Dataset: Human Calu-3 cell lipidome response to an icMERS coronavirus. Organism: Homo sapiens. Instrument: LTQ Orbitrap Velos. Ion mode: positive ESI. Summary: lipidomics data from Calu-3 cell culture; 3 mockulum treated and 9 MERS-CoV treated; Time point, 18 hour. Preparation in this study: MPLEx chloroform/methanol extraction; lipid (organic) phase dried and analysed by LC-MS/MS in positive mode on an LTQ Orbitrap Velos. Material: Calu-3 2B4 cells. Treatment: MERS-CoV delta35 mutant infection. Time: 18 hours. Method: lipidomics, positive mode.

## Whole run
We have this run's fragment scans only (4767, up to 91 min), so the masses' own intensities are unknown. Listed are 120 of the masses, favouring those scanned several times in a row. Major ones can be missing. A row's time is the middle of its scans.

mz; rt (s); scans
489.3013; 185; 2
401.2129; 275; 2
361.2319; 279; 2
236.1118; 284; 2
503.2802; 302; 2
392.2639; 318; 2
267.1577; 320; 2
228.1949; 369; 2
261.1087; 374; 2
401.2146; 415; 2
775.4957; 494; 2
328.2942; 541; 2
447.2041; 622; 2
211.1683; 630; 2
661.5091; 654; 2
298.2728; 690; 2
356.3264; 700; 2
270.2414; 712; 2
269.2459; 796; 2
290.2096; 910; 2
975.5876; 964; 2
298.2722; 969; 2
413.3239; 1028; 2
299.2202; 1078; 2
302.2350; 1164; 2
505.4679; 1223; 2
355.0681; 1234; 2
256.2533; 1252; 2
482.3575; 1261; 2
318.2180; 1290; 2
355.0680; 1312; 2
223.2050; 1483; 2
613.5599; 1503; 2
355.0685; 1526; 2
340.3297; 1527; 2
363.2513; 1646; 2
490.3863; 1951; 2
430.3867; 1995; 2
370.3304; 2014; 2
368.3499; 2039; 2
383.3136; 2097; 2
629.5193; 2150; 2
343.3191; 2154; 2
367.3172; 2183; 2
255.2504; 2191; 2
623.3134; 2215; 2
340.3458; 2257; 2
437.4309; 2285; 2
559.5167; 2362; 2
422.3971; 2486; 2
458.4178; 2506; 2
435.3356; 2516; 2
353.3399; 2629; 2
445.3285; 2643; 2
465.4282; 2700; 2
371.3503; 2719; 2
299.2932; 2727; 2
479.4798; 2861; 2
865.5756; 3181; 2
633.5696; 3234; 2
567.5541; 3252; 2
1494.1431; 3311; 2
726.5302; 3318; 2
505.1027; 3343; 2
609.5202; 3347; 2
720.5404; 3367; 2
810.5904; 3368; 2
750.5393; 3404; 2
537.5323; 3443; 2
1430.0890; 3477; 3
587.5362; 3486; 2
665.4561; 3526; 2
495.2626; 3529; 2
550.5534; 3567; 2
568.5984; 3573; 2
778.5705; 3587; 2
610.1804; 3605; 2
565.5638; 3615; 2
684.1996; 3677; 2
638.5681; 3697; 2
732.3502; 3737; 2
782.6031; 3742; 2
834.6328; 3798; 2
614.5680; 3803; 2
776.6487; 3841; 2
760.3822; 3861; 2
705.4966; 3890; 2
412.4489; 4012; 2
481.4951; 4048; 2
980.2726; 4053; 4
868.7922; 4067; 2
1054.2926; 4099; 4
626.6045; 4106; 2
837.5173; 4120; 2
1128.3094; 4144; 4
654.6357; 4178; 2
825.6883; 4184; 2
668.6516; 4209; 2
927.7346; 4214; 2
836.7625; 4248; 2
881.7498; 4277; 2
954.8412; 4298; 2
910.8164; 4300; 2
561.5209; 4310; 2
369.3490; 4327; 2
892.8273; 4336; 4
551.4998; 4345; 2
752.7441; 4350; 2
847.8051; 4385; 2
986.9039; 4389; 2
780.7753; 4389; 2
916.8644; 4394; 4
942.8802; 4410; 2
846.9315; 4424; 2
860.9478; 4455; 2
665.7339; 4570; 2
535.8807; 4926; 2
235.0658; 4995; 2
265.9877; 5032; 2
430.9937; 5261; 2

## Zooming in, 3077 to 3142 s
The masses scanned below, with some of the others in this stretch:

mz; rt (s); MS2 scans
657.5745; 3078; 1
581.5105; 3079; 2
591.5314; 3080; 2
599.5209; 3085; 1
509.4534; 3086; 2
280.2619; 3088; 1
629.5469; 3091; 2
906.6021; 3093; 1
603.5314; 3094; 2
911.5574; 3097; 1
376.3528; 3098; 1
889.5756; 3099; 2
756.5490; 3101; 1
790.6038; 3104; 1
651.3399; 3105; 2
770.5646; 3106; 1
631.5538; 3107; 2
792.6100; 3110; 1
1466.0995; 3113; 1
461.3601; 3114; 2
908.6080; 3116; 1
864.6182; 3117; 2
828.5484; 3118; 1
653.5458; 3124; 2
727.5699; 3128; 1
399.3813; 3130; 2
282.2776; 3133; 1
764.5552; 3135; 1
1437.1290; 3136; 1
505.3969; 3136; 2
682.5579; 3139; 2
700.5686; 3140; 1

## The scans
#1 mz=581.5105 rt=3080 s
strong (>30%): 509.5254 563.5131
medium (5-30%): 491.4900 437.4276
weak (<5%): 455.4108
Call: Likely inorganic or metal-containing ion. Confidence 0.65.

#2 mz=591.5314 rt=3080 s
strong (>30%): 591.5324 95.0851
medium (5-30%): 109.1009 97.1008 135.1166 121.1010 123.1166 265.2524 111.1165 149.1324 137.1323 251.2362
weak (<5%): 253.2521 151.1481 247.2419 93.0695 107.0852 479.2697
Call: C38H71O4+; most likely C38H72O5 as [M+H-H2O]+. No structure assigned. Confidence 0.95.
Peak formulas, by exact mass:
591.5324 = precursor
265.2524 = C18H33O+
253.2521 = C17H33O+
251.2362 = C17H31O+
247.2419 = C18H31+
151.1481 = C11H19+
149.1324 = C11H17+
137.1323 = C10H17+
135.1166 = C10H15+
123.1166 = C9H15+
121.1010 = C9H13+
111.1165 = C8H15+
109.1009 = C8H13+
107.0852 = C8H11+
97.1008 = C7H13+
95.0851 = C7H11+
93.0695 = C7H9+

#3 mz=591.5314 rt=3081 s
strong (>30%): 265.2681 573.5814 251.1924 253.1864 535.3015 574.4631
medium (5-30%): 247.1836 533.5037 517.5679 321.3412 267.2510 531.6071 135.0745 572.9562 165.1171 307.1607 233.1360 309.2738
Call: The ion is C38H71O4+. This scan alone may not settle the call.

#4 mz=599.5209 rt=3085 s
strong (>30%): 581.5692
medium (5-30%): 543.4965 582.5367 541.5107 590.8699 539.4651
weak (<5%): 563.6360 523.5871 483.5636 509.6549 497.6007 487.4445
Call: Likely inorganic or metal-containing ion. Confidence 0.65.

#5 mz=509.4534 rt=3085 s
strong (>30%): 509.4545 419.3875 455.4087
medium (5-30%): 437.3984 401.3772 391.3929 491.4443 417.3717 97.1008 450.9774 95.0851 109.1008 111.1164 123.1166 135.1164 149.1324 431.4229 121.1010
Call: The ion is C32H61O4+. Confidence 0.92.
Peak formulas, by exact mass:
509.4545 = precursor
491.4443 = C32H59O3+ (loss of H2O)
455.4087 = C28H55O4+ (loss of C4H6)
437.3984 = C28H53O3+ (loss of C4H8O)
431.4229 = C30H55O+ (loss of C2H6O3)
419.3875 = C28H51O2+ (loss of C4H10O2)
391.3929 = C27H51O+
149.1324 = C11H17+
135.1164 = C10H15+
123.1166 = C9H15+
121.1010 = C9H13+
111.1164 = C8H15+
109.1008 = C8H13+
97.1008 = C7H13+
95.0851 = C7H11+

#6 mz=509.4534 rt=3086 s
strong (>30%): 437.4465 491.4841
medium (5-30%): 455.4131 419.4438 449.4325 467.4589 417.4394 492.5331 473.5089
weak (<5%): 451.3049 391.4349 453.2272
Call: Ion formula probably C32H61O4+. This scan alone may not settle the call. Some main peaks are unassigned, so the spectrum may be mixed.

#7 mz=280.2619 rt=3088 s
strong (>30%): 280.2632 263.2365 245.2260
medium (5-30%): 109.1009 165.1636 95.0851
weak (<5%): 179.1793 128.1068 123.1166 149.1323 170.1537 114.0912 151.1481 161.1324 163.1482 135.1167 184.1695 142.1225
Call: The ion is C18H34NO+. Confidence 1.00.
Peak formulas, by exact mass:
280.2632 = precursor
263.2365 = C18H31O+ (loss of NH3)
245.2260 = C18H29+ (loss of H2O + NH3)
184.1695 = C11H22NO+ (loss of C7H12)
179.1793 = C13H23+
170.1537 = C10H20NO+
165.1636 = C12H21+
163.1482 = C12H19+
151.1481 = C11H19+
149.1323 = C11H17+
142.1225 = C8H16NO+
135.1167 = C10H15+
128.1068 = C7H14NO+
123.1166 = C9H15+
114.0912 = C6H12NO+
109.1009 = C8H13+
95.0851 = C7H11+

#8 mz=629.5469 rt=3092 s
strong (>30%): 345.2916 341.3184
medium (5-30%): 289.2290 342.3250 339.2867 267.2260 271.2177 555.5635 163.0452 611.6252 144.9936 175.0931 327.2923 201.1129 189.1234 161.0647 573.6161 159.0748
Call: Ion formula probably C41H73O4+.

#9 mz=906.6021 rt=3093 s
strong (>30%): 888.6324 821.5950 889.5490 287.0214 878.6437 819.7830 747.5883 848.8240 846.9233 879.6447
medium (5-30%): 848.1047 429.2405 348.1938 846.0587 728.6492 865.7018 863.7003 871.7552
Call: Ion formula probably C47H89NO13P+. This scan alone may not settle the call.

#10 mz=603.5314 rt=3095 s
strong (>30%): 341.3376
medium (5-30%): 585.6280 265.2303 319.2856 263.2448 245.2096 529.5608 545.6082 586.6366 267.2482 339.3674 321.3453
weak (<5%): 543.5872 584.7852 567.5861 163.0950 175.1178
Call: Ion formula probably C39H71O4+.

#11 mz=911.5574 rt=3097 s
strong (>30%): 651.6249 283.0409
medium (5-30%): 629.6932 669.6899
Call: Ion formula probably C47H85NaO13P+. This scan alone may not settle the call.

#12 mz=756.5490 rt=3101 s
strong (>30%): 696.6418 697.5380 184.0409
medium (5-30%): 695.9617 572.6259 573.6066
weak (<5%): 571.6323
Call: Ion formula probably C42H79NO8P+. This scan alone may not settle the call. Some main peaks are unassigned, so the spectrum may be mixed.

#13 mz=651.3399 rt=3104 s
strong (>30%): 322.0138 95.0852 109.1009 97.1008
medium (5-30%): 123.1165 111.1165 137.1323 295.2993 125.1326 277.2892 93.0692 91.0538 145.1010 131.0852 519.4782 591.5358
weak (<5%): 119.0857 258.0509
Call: Fragments with one fitting formula: 145.1010 C11H13+, 137.1323 C10H17+, 131.0852 C10H11+, 125.1326 C9H17+, 123.1165 C9H15+, 111.1165 C8H15+, 109.1009 C8H13+, 97.1008 C7H13+, 95.0852 C7H11+, 93.0692 C7H9+, 91.0538 C7H7+. Tentative formulas, best first: C40H47N2O6+, score 0.13. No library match.

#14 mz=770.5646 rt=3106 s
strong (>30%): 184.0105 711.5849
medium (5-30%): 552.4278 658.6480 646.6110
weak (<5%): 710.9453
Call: Ion formula probably C43H81NO8P+. This scan alone may not settle the call.

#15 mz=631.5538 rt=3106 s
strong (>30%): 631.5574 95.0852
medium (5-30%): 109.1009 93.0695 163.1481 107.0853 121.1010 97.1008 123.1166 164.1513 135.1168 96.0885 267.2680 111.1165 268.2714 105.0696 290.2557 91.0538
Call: Fragments with one fitting formula: 163.1481 C12H19+, 135.1168 C10H15+, 123.1166 C9H15+, 121.1010 C9H13+, 111.1165 C8H15+, 109.1009 C8H13+, 107.0853 C8H11+, 105.0696 C8H9+, 97.1008 C7H13+, 95.0852 C7H11+, 93.0695 C7H9+, 91.0538 C7H7+. Tentative formulas, best first: C43H71N2O+, score 0.08. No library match.

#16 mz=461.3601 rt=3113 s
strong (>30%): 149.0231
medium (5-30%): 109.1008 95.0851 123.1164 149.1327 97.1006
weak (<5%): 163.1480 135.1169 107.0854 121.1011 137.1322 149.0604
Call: The ion is C29H49O4+. Confidence 0.98.
Peak formulas, by exact mass:
163.1480 = C12H19+
149.1327 = C11H17+
149.0231 = C8H5O3+
135.1169 = C10H15+
123.1164 = C9H15+
109.1008 = C8H13+
97.1006 = C7H13+
95.0851 = C7H11+

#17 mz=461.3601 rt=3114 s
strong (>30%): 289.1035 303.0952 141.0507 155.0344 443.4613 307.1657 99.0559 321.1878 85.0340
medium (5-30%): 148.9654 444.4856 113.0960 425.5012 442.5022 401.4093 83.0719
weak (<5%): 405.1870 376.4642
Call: The ion is C29H49O4+. This scan alone may not settle the call. Some main peaks are unassigned, so the spectrum may be mixed.

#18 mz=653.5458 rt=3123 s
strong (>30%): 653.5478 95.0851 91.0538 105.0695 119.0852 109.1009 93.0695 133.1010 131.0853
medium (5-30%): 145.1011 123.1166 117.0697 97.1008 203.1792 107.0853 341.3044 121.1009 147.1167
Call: The ion is C43H73O4+. Confidence 0.98.
Peak formulas, by exact mass:
653.5478 = precursor
341.3044 = C21H41O3+
203.1792 = C15H23+
147.1167 = C11H15+
145.1011 = C11H13+
133.1010 = C10H13+
131.0853 = C10H11+
123.1166 = C9H15+
121.1009 = C9H13+
119.0852 = C9H11+
117.0697 = C9H9+
109.1009 = C8H13+
107.0853 = C8H11+
105.0695 = C8H9+
97.1008 = C7H13+
95.0851 = C7H11+
93.0695 = C7H9+
91.0538 = C7H7+

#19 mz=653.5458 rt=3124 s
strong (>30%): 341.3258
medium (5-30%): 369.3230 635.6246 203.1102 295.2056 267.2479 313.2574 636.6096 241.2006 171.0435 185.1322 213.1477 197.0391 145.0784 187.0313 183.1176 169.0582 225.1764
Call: The ion is C43H73O4+. This scan alone may not settle the call. Some main peaks are unassigned, so the spectrum may be mixed.

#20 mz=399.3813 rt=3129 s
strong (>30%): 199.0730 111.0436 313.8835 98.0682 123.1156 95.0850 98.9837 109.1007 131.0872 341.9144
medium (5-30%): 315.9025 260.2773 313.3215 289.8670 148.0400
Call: Ion formula probably C25H51O3+. This ion alone may not settle the call.

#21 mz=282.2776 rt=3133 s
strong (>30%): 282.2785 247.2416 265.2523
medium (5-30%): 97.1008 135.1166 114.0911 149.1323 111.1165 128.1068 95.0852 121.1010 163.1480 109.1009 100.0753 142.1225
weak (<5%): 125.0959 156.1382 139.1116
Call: C18H35NO, seen as [M+H]+: FA 18:1 amide.
Peak formulas, by exact mass:
282.2785 = precursor
265.2523 = C18H33O+ (loss of NH3)
247.2416 = C18H31+ (loss of H2O + NH3)
156.1382 = C9H18NO+
149.1323 = C11H17+
142.1225 = C8H16NO+
139.1116 = C9H15O+
135.1166 = C10H15+
128.1068 = C7H14NO+
125.0959 = C8H13O+
121.1010 = C9H13+
114.0911 = C6H12NO+
111.1165 = C8H15+
109.1009 = C8H13+
100.0753 = C5H10NO+
97.1008 = C7H13+
95.0852 = C7H11+

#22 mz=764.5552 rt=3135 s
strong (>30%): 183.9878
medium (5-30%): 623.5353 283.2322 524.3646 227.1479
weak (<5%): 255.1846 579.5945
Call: Ion formula probably C44H79NO7P+. This scan alone may not settle the call.

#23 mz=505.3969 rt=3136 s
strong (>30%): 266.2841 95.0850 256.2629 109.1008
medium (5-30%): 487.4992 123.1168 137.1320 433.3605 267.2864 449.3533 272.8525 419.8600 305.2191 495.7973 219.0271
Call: Ion formula probably C30H53N2O4+. This scan alone may not settle the call. Confidence 0.68.
Peak formulas, by exact mass:
266.2841 = C18H36N+
256.2629 = C16H34NO+
137.1320 = C10H17+
123.1168 = C9H15+
109.1008 = C8H13+
95.0850 = C7H11+

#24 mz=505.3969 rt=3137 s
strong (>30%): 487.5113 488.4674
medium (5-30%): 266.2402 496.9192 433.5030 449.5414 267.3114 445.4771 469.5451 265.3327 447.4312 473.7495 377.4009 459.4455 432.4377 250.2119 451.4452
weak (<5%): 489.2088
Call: Ion formula probably C30H53N2O4+. This scan alone may not settle the call.

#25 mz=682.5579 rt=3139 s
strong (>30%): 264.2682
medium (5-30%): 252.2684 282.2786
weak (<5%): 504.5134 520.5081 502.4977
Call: Likely the lipid HexCer 34:1;O2 (C40H77NO8, [M+H-H2O]+). Confidence 0.81.
Peak formulas, by exact mass:
520.5081 = C34H66NO2+
504.5134 = C34H66NO+
282.2786 = C18H36NO+
264.2682 = C18H34N+
252.2684 = C17H34N+

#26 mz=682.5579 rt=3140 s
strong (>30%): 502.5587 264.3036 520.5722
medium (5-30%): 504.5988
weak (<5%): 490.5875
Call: Likely inorganic or metal-containing ion. This scan alone may not settle the call. Confidence 0.78.

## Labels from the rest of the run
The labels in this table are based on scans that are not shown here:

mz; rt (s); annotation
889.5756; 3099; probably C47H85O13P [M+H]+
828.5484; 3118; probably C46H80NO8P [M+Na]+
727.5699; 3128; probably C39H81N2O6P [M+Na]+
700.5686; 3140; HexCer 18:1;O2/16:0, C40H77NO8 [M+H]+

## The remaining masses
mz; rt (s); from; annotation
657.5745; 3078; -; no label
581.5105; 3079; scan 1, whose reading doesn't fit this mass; no label
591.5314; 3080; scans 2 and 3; probably C38H72O5 [M+H-H2O]+
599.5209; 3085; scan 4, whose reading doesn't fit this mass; no label
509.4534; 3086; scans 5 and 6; C32H61O4+
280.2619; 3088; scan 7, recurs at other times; C18H34NO+ (perhaps background, or a peak's tail)
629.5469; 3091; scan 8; tentatively C41H73O4+
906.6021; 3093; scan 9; tentatively C47H89NO13P+
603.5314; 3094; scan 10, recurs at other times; tentatively C39H71O4+ (perhaps background, or a peak's tail)
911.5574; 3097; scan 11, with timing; probably [M+Na]+ of the molecule that gives 889.5756 (C47H85O13P)
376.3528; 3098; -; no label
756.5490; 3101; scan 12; tentatively C42H79NO8P+ (the spectrum may be mixed)
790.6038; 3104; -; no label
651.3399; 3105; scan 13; no label
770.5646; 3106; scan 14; tentatively C43H81NO8P+
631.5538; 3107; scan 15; no label
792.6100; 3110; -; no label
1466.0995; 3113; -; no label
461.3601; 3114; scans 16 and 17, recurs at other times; C29H49O4+ (perhaps background, or a peak's tail)
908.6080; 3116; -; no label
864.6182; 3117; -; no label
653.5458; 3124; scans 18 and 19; C43H73O4+
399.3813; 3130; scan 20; tentatively C25H51O3+
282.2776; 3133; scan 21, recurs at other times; putatively FA 18:1 amide, C18H35NO [M+H]+, usually a lab contaminant (perhaps background, or a peak's tail)
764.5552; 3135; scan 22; tentatively C44H79NO7P+
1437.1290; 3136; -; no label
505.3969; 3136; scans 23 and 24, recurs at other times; tentatively C30H53N2O4+ (perhaps background, or a peak's tail)
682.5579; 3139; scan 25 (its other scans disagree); likely HexCer 34:1;O2, C40H77NO8 [M+H-H2O]+

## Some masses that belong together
- At 3099 s, 2 masses probably come from one molecule, C47H85O13P: 889.5756 [M+H]+ and 911.5574 [M+Na]+.